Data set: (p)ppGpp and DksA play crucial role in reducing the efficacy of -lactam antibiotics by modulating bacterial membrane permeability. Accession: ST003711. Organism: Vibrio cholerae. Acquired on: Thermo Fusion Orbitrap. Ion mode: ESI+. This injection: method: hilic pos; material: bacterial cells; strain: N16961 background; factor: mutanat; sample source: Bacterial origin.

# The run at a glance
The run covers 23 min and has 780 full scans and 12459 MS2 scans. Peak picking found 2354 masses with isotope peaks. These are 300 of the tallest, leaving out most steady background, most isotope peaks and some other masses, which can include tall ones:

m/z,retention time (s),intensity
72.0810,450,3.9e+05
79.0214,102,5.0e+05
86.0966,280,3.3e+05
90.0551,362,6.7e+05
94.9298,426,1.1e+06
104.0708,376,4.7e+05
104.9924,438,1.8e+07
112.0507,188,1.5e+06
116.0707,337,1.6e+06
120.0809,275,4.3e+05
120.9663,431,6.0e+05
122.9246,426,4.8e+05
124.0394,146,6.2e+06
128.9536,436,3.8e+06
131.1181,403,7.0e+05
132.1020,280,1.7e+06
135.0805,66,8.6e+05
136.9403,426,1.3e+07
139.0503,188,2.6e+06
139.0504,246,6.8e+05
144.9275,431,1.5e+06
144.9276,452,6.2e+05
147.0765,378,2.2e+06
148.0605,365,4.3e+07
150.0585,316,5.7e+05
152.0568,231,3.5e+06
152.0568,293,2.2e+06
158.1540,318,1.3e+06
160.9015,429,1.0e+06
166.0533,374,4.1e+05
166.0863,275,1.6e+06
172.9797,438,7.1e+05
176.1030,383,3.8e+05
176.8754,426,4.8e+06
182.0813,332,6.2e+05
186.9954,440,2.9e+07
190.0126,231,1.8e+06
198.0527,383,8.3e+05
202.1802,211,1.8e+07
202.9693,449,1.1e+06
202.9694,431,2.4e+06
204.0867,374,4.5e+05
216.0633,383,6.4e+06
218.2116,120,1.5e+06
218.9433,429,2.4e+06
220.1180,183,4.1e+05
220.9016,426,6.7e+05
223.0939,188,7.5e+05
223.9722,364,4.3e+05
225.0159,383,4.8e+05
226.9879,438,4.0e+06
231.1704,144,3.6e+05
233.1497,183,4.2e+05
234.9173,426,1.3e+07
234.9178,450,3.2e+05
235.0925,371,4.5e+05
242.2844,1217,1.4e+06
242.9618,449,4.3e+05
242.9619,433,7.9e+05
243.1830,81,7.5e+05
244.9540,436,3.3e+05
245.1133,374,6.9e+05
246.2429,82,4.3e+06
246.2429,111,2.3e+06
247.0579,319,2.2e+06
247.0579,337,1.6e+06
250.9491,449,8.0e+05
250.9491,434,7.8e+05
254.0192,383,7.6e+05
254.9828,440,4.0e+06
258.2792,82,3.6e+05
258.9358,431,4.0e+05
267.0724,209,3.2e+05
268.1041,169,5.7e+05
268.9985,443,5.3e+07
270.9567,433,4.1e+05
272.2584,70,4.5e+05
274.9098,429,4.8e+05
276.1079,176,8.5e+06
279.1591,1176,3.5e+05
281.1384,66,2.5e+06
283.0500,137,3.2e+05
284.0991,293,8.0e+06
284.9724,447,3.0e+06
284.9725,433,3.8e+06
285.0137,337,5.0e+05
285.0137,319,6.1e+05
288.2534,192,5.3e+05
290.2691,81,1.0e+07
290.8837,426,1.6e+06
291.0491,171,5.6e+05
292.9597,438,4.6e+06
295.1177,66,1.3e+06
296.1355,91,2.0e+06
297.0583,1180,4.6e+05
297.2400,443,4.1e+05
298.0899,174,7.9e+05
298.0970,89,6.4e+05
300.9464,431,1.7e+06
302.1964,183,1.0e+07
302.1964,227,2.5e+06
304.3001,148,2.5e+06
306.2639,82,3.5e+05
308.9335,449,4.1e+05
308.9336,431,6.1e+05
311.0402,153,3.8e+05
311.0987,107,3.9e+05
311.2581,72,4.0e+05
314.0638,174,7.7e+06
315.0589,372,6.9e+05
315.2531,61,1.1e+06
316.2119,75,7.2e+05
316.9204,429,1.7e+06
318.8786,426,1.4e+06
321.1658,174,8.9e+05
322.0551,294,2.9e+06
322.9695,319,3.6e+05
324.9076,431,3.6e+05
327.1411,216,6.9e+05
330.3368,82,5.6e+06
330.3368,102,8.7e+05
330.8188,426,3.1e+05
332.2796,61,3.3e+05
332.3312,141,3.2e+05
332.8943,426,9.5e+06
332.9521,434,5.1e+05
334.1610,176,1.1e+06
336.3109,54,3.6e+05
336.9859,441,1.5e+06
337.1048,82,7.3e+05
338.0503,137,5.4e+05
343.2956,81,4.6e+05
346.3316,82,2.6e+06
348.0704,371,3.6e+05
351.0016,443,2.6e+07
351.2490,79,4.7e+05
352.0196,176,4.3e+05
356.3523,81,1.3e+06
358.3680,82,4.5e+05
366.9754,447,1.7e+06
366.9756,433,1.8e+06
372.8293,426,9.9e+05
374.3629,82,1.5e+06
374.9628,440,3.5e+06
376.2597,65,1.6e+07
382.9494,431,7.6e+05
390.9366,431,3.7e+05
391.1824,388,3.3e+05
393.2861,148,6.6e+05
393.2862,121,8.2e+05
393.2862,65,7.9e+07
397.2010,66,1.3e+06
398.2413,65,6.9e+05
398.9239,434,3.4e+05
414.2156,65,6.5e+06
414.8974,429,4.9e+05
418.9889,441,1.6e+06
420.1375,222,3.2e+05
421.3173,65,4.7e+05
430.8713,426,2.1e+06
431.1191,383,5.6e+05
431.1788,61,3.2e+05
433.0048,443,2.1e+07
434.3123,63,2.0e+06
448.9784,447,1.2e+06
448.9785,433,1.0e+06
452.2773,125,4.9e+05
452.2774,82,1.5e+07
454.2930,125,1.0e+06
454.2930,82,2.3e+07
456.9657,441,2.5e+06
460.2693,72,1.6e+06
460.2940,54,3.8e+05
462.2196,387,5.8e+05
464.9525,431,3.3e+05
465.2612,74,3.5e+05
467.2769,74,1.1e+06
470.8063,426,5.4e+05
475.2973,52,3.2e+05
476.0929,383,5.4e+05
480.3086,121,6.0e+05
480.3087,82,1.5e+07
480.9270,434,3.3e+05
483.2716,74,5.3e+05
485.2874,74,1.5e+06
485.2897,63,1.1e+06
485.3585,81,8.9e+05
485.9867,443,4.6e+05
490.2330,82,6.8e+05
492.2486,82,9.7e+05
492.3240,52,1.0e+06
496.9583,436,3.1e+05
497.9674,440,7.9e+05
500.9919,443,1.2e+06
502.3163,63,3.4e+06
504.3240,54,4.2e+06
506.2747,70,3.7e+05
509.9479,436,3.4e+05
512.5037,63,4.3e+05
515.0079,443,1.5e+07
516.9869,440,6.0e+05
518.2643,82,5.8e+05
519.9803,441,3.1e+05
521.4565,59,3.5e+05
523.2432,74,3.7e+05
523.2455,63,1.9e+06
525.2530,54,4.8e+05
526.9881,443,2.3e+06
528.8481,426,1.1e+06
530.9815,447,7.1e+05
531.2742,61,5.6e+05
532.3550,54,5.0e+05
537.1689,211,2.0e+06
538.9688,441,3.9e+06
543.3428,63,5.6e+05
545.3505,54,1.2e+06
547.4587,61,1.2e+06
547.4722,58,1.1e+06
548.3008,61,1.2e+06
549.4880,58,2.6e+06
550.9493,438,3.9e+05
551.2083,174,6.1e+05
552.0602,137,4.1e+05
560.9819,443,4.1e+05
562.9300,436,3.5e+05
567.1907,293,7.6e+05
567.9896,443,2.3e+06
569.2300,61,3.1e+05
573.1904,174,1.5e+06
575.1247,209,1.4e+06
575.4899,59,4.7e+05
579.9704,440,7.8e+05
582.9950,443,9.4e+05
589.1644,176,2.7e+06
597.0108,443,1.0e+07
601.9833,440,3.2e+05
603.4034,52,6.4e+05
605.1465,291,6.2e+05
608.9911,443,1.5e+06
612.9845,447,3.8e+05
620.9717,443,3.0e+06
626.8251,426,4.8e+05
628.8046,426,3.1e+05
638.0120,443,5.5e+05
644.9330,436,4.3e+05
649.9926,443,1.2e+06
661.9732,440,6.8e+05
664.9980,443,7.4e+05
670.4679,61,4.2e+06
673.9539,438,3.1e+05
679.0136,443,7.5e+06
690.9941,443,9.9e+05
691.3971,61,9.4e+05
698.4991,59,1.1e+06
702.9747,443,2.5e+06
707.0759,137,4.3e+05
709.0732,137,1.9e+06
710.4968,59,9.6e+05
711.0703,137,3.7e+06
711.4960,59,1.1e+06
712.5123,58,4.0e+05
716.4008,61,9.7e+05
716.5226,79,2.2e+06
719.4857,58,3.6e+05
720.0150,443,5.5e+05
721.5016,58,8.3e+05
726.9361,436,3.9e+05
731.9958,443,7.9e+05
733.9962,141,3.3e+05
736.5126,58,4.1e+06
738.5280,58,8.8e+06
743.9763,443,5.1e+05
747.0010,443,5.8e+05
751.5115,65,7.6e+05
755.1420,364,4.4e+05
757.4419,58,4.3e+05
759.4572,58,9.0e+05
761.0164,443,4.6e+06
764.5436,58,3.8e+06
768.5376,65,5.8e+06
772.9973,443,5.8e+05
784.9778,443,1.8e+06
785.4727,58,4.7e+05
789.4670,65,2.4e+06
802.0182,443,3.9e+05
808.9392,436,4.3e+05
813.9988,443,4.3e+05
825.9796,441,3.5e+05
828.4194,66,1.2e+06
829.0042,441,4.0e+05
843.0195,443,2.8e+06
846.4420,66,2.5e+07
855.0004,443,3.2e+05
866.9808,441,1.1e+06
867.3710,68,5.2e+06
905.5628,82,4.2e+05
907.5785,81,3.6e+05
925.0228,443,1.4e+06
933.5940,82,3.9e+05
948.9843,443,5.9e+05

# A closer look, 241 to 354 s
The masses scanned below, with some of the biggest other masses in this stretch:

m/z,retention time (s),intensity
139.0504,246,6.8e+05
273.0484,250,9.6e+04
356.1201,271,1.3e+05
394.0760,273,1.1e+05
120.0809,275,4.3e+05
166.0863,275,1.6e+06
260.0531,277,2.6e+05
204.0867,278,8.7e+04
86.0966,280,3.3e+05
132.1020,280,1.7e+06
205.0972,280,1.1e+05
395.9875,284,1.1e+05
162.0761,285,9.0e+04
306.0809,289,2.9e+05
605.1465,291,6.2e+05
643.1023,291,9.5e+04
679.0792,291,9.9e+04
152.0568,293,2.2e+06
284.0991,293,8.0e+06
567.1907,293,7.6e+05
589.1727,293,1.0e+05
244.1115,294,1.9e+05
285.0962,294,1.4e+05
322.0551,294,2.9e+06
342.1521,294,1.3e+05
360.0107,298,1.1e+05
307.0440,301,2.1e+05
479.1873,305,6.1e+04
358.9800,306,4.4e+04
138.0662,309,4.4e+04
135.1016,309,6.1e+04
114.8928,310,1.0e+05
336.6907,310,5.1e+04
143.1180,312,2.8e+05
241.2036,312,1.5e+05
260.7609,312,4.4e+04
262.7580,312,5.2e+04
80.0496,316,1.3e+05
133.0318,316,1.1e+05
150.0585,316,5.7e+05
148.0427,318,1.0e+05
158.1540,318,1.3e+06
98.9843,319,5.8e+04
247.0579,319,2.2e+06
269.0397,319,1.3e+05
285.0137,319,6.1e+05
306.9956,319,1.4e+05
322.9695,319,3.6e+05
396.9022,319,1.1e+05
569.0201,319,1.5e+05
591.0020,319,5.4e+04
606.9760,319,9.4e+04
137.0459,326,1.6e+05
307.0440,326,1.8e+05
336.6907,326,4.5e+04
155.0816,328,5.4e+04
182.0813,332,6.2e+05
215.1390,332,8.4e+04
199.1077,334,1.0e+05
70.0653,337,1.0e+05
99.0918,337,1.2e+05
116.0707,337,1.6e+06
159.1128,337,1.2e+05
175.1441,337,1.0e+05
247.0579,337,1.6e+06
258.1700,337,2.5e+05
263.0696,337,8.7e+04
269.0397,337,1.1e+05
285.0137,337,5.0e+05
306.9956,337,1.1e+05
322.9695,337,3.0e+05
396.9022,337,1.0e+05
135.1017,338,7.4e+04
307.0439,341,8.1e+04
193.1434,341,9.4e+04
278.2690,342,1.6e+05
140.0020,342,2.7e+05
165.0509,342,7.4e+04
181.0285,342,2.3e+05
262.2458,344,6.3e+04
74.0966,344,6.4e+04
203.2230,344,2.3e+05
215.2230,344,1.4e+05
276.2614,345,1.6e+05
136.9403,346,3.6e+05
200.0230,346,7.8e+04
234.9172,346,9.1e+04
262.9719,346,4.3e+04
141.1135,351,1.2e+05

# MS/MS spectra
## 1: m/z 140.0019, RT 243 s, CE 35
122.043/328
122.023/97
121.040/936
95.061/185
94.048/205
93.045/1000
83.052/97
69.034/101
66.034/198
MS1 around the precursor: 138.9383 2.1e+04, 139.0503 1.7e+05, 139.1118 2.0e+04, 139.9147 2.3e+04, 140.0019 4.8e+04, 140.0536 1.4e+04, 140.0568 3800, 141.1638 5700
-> No confident match or formula. The spectrum may be mixed.

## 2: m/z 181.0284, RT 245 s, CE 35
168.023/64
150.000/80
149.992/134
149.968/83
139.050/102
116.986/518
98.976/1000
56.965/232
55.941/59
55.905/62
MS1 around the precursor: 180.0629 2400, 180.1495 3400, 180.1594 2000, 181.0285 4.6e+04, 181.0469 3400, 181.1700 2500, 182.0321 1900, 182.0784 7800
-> Reads as inorganic or metal-containing ion.

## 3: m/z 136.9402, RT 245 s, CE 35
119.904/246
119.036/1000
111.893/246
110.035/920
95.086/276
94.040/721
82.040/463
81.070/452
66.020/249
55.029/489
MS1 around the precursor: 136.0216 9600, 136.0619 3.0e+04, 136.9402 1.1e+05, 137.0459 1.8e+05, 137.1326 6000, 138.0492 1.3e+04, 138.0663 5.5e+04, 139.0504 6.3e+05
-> No annotation. The spectrum may be mixed.

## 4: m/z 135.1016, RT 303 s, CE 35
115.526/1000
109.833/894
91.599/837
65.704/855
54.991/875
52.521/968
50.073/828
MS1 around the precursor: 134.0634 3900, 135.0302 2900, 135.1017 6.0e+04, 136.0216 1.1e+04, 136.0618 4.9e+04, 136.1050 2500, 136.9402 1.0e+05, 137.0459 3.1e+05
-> The ion is C6H15O3+. A better scan would help confirm this. Some main peaks are unassigned, so the spectrum may be mixed.

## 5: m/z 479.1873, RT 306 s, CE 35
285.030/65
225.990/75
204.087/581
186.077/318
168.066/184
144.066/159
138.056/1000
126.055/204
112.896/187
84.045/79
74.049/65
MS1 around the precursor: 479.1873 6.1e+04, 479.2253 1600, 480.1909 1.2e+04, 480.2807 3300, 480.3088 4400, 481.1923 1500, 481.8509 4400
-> [M+H-H2O]+ of C19H32N2O13; probably (NAG)(NAM)-None, CC(=O)NC1C(OC2C(CO)OC(O)C(NC(C)=O)C2OC(C)C(=O)O)OC(CO)C(O)C1O or a near isomer. Likely class: Organooxygen compounds.
Structure candidates, most likely first:
  (NAG)(NAM)-None, CC(=O)NC1C(OC2C(CO)OC(O)C(NC(C)=O)C2OC(C)C(=O)O)OC(CO)C(O)C1O as [M+H-H2O]+: 48%
  (NAG)(anNAM)-None, CC(=O)NC1C(OC2C3COC(O3)C(NC(C)=O)C2OC(C)C(=O)O)OC(CO)C(O)C1O as [M+H]+: 7%
  beta-MurNAc-(1->4)-GlcpNAc, CC(=O)NC1C(O)OC(CO)C(OC2OC(CO)C(O)C(OC(C)C(=O)O)C2NC(C)=O)C1O as [M+H-H2O]+: 7%
  CC(=O)NC1C(OC(=O)C(C)OC2C(O)C(CO)OC(O)C2NC(C)=O)OC(CO)C(O)C1O as [M+H-H2O]+: 3%
  none of these: 35%
Peak formulas, by exact mass:
  204.087 C8H14NO5+
  186.077 C8H12NO4+
  168.066 C8H10NO3+
  144.066 C6H10NO3+
  138.056 C7H8NO2+
  126.055 C6H8NO2+
  84.045 C4H6NO+

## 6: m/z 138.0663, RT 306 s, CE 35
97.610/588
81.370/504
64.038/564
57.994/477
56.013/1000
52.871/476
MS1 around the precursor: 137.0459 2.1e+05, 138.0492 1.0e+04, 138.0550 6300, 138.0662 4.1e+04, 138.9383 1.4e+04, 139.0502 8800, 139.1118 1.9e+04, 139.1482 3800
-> The ion is C6H8N3O+. Some main peaks are unassigned, so the spectrum may be mixed.

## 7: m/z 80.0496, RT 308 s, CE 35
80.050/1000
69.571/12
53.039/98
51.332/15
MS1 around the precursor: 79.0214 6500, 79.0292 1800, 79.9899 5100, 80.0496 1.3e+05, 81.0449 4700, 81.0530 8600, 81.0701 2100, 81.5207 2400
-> The ion is C5H6N+. A better scan would help confirm this.
Peak formulas, by exact mass:
  80.050 precursor
  53.039 C4H5+ (loss of HCN)

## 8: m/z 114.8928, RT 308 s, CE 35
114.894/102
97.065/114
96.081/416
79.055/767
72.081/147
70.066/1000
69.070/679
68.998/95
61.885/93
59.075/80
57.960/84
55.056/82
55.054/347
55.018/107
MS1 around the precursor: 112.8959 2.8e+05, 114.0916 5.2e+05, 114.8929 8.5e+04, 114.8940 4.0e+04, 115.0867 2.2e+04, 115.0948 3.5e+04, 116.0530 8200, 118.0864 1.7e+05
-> No confident match or formula. The spectrum may be mixed.

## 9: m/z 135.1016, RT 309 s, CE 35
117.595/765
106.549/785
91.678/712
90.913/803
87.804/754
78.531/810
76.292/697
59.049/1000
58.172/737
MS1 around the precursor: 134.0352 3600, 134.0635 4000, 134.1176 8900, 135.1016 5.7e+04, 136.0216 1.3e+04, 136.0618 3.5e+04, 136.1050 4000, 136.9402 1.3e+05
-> The ion is C6H15O3+. A better scan would help confirm this. Some main peaks are unassigned, so the spectrum may be mixed.

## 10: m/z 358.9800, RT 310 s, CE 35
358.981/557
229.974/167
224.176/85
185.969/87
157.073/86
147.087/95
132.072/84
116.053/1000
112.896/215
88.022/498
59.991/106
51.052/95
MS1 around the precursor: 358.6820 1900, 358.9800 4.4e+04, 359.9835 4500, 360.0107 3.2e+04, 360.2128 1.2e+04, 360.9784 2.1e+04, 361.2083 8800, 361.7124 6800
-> Reads as aluminium adduct ion (AlC15H8O7S+).

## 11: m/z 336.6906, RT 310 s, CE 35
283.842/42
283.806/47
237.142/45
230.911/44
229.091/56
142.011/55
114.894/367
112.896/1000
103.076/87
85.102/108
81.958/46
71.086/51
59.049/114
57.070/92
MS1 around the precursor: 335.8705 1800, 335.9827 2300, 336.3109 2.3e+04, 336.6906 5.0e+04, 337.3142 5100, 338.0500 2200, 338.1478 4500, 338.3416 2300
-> Reads as inorganic or metal-containing ion.

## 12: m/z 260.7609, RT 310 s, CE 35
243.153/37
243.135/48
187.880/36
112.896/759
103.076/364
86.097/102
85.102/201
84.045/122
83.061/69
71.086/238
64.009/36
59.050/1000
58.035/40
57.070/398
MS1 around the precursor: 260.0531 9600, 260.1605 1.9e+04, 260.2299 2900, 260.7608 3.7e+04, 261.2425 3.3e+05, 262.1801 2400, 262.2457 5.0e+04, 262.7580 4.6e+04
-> Unassigned. The spectrum may be mixed.

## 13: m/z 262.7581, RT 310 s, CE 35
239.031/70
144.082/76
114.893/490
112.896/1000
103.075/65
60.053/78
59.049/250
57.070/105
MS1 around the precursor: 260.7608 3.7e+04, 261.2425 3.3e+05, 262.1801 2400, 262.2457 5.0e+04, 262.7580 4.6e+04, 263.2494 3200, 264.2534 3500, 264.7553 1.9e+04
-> No confident match or formula. The spectrum may be mixed.

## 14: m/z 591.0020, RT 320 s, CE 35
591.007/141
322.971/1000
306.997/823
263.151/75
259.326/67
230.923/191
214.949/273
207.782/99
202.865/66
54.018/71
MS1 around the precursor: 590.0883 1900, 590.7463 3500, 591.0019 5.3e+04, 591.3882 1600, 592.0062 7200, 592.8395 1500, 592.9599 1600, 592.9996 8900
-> Reads as inorganic or metal-containing ion.

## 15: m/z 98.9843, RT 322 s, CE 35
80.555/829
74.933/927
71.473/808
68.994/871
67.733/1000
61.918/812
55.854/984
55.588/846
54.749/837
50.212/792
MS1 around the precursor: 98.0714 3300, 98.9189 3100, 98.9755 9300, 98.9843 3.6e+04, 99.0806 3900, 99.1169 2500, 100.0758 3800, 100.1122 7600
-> The ion is H4O4P+. Possibly formed in the source. Some main peaks are unassigned, so the spectrum may be mixed.

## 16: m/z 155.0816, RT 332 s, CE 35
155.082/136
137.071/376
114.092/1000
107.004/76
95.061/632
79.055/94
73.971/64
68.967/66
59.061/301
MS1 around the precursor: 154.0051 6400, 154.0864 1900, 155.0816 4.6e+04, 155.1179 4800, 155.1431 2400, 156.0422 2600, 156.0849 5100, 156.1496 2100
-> Ion C7H11N2O2+, likely [M+H]+ of C7H10N2O2; structure open.
Structure candidates for C7H10N2O2 [M+H]+, most likely first:
  3-(1-methylimidazol-4-yl)propanoic acid, Cn1cnc(CCC(=O)O)c1: 7%
  3-(5-methyl-1H-imidazol-4-yl)propanoic acid, Cc1[nH]cnc1CCC(=O)O: 6%
  none of these: 87%
Peak formulas, by exact mass:
  155.082 precursor
  137.071 C7H9N2O+ (loss of H2O)
  95.061 C5H7N2+ (loss of C2H4O2)
  79.055 C6H7+ (loss of CH4N2O2)
  59.061 C2H7N2+ (loss of C5H4O2)

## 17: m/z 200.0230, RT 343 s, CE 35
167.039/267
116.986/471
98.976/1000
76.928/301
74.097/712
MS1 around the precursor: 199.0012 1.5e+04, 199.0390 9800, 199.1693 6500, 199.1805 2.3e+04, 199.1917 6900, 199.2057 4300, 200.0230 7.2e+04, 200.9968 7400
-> Reads as inorganic or metal-containing ion.

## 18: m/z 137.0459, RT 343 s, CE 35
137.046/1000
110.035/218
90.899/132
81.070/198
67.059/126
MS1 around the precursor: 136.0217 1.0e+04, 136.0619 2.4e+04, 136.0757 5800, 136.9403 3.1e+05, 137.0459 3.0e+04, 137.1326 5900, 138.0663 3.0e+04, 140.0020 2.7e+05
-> Ion C5H5N4O+, likely [M+H]+ of C5H4N4O; structure open. The spectrum may be mixed.

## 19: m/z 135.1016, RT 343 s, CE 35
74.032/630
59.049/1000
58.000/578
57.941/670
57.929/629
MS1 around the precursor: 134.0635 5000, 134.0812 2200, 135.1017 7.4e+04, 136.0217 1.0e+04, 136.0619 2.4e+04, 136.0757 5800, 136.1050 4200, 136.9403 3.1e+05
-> Ion C6H15O3+, likely [M+H]+ of C6H14O3; structure open. Some main peaks are unassigned, so the spectrum may be mixed.

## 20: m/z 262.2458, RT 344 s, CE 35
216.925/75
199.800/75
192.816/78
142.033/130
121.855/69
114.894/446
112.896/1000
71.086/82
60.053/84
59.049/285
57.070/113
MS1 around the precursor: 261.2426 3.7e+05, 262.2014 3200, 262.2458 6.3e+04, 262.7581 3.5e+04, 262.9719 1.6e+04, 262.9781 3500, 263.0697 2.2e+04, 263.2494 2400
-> The ion is C15H33O3+. The selected precursor is its M+1 isotope peak.

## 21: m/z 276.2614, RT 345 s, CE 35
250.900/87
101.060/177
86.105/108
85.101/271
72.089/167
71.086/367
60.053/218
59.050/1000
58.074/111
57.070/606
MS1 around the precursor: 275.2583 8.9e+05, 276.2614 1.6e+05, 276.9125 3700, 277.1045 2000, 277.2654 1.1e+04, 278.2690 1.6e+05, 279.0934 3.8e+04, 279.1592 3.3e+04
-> Ion C16H35O3+, likely [M+H]+ of C16H34O3; structure open. The selected precursor is its M+1 isotope peak.

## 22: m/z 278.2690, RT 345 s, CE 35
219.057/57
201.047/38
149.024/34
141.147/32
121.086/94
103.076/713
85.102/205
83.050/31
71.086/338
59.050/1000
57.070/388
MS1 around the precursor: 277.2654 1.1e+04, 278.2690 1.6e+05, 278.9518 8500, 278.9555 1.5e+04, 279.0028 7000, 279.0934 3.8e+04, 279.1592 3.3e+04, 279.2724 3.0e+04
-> Tentatively 1-[2-(2-methoxyethoxy)ethoxy]decane, CCCCCCCCCCOCCOCCOC or a related isomer (C15H32O3, [M+NH4]+).
Peak formulas, by exact mass:
  121.086 C5H13O3+
  103.076 C5H11O2+
  85.102 C6H13+
  71.086 C5H11+
  59.050 C3H7O+
  57.070 C4H9+

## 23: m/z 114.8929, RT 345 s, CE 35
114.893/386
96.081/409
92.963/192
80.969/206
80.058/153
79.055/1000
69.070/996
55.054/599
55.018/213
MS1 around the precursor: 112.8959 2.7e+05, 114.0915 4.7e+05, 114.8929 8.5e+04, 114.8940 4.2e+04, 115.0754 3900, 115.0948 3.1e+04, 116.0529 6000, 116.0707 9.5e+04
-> No annotation.

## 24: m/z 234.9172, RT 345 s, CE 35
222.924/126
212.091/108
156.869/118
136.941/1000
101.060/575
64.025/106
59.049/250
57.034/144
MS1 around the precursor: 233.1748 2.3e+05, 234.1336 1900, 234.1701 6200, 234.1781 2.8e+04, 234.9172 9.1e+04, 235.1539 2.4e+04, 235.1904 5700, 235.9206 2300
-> Mass differences fit H3PO4 to 136.941.

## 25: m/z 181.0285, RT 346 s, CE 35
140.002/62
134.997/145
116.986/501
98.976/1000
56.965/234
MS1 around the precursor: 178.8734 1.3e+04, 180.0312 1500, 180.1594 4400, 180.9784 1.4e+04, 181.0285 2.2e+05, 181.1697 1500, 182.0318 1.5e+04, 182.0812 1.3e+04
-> Reads as inorganic or metal-containing ion.

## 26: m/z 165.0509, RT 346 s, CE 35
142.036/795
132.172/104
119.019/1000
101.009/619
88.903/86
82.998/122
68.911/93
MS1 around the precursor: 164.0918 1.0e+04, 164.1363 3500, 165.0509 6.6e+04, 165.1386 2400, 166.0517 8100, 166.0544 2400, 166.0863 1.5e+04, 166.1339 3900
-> Reads as magnesium adduct ion (MgC6H9N2O2+).

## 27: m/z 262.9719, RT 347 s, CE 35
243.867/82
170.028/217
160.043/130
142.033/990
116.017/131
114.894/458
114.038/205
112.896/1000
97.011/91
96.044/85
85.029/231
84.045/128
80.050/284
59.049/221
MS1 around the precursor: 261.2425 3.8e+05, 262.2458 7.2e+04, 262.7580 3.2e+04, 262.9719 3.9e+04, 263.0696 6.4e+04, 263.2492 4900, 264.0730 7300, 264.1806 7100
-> No annotation. The spectrum may be mixed.

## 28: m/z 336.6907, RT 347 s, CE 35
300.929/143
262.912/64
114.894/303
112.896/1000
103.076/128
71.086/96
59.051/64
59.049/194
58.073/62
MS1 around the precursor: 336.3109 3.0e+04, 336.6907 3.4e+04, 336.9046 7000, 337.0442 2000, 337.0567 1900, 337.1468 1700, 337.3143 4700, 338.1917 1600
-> Reads as inorganic or metal-containing ion. The spectrum may be mixed.

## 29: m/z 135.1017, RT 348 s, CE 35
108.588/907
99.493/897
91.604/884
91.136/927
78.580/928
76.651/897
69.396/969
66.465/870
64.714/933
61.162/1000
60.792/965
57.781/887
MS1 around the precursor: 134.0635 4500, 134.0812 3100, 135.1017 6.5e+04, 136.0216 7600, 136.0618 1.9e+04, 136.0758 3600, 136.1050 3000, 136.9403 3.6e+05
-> The ion is C6H15O3+. A better scan would help confirm this. Some main peaks are unassigned, so the spectrum may be mixed.

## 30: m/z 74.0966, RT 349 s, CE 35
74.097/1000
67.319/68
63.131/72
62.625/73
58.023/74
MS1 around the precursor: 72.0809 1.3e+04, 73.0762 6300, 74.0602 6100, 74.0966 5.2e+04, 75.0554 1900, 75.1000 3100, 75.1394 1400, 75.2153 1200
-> The ion is C4H12N+. A better scan would help confirm this.

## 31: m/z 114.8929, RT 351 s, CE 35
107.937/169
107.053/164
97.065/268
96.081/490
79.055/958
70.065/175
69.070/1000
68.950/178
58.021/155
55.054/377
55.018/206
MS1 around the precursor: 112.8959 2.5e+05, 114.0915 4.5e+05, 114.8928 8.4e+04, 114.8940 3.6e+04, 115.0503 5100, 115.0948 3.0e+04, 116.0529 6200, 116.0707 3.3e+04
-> No annotation.

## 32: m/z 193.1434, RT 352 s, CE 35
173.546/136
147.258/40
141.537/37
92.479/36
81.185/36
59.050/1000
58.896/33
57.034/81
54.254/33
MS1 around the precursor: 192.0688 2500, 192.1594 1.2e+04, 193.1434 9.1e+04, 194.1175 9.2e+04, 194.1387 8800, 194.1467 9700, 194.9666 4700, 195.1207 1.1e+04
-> The ion is C9H21O4+.
Peak formulas, by exact mass:
  59.050 C3H7O+
  57.034 C3H5O+

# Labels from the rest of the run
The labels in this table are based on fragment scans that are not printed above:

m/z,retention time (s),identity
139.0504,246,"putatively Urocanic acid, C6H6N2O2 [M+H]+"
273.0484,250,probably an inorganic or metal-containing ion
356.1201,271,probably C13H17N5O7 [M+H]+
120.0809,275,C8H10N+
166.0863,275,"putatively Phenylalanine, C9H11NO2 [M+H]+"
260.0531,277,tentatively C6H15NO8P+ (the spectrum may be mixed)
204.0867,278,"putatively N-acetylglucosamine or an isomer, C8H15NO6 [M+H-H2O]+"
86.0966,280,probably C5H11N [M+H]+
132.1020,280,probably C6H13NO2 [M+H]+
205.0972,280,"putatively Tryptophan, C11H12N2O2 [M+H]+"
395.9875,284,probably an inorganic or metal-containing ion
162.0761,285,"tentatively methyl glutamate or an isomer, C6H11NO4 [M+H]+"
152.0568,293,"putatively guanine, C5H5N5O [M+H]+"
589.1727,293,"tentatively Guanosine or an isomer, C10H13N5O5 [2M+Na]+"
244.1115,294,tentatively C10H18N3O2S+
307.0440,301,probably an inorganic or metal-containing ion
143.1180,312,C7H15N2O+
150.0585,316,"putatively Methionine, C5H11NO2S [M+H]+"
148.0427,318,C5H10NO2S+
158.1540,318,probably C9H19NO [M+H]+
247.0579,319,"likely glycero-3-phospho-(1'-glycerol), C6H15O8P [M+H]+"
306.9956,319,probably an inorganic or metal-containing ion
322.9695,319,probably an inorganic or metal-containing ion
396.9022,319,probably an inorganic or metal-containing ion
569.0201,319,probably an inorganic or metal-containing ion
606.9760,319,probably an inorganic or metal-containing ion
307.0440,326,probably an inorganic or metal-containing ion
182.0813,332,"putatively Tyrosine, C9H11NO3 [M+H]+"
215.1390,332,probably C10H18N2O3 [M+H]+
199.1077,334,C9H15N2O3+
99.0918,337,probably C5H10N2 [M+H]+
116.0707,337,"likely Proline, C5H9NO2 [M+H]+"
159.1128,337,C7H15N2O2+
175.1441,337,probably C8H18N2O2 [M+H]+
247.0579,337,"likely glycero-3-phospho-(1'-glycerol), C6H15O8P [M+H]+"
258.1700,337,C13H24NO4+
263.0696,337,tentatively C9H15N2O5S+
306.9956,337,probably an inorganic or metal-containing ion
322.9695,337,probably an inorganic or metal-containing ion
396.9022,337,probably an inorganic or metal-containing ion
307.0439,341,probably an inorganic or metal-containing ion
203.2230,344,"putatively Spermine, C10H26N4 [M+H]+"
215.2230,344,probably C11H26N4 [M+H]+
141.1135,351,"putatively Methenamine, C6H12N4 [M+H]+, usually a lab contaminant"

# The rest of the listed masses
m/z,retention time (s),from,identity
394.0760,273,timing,probably [M+K]+ of the molecule that gives 356.1201 (C13H17N5O7)
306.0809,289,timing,probably [M+Na]+ of the molecule that gives 589.1727 (tentatively Guanosine or an isomer)
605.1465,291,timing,probably [2M+K]+ of the molecule that gives 589.1727 (tentatively Guanosine or an isomer)
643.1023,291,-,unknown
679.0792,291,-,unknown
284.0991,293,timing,probably [M+H]+ of the molecule that gives 589.1727 (tentatively Guanosine or an isomer)
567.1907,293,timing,probably [2M+H]+ of the molecule that gives 589.1727 (tentatively Guanosine or an isomer)
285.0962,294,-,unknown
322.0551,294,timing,probably [M+K]+ of the molecule that gives 589.1727 (tentatively Guanosine or an isomer)
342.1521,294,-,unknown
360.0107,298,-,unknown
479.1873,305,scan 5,"likely (NAG)(NAM)-None or an isomer, C19H32N2O13 [M+H-H2O]+"
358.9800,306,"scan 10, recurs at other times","probably an aluminium adduct ion (perhaps background, or a peak's tail)"
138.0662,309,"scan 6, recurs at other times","probably C6H8N3O+ (the spectrum may be mixed) (perhaps background, or a peak's tail)"
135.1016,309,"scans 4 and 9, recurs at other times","probably C6H15O3+ (the spectrum may be mixed) (perhaps background, or a peak's tail)"
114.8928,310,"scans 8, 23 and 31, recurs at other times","unknown (perhaps background, or a peak's tail)"
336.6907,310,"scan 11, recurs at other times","probably an inorganic or metal-containing ion (perhaps background, or a peak's tail)"
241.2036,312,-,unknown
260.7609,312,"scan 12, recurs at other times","unknown (perhaps background, or a peak's tail)"
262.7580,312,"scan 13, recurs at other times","unknown (perhaps background, or a peak's tail)"
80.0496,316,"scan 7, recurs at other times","probably C5H6N+ (perhaps background, or a peak's tail)"
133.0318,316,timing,probably [M+H-NH3]+ of the molecule that gives 150.0585 (putatively Methionine)
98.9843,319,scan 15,probably H4O4P+ (the spectrum may be mixed)
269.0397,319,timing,probably [M+Na]+ of the molecule that gives 247.0579 (likely glycero-3-phospho-(1'-glycerol))
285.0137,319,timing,probably [M+K]+ of the molecule that gives 247.0579 (likely glycero-3-phospho-(1'-glycerol))
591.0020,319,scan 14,probably an inorganic or metal-containing ion
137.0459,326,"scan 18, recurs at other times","probably C5H4N4O [M+H]+ (the spectrum may be mixed) (perhaps background, or a peak's tail)"
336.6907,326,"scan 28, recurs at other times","probably an inorganic or metal-containing ion (perhaps background, or a peak's tail)"
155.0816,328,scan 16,probably C7H10N2O2 [M+H]+
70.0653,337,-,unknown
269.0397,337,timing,probably [M+Na]+ of the molecule that gives 247.0579 (likely glycero-3-phospho-(1'-glycerol))
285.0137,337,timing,probably [M+K]+ of the molecule that gives 247.0579 (likely glycero-3-phospho-(1'-glycerol))
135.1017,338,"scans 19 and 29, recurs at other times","probably C6H14O3 [M+H]+ (the spectrum may be mixed) (perhaps background, or a peak's tail)"
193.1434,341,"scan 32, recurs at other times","C9H21O4+ (perhaps background, or a peak's tail)"
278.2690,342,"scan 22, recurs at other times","tentatively 1-[2-(2-methoxyethoxy)ethoxy]decane or an isomer, C15H32O3 [M+NH4]+, usually a lab contaminant (perhaps background, or a peak's tail)"
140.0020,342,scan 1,unknown
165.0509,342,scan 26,probably a magnesium adduct ion
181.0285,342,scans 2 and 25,probably an inorganic or metal-containing ion
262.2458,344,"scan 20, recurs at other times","perhaps an isotope peak of C15H33O3+ (perhaps background, or a peak's tail)"
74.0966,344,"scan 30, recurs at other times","probably C4H12N+ (perhaps background, or a peak's tail)"
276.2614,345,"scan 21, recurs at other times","perhaps an isotope peak of C16H35O3+ (perhaps background, or a peak's tail)"
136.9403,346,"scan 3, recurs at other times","unknown (perhaps background, or a peak's tail)"
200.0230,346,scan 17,probably an inorganic or metal-containing ion
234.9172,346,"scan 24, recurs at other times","unknown (perhaps background, or a peak's tail)"
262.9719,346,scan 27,unknown

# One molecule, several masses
- At 271 s, 2 masses probably come from one molecule, C13H17N5O7: 356.1201 [M+H]+ and 394.0760 [M+K]+.
- At 293 s, 6 masses probably come from one molecule, tentatively Guanosine or an isomer (C10H13N5O5): 589.1727 [2M+Na]+, 284.0991 [M+H]+, 306.0809 [M+Na]+, 322.0551 [M+K]+, 567.1907 [2M+H]+ and 605.1465 [2M+K]+.
- At 316 s, 2 masses probably come from one molecule, putatively Methionine (C5H11NO2S): 150.0585 [M+H]+ and 133.0318 [M+H-NH3]+.
- At 319 s, 3 masses probably come from one molecule, likely glycero-3-phospho-(1'-glycerol) (C6H15O8P): 247.0579 [M+H]+, 269.0397 [M+Na]+ and 285.0137 [M+K]+.
- At 337 s, 3 masses probably come from one molecule, likely glycero-3-phospho-(1'-glycerol) (C6H15O8P): 247.0579 [M+H]+, 269.0397 [M+Na]+ and 285.0137 [M+K]+.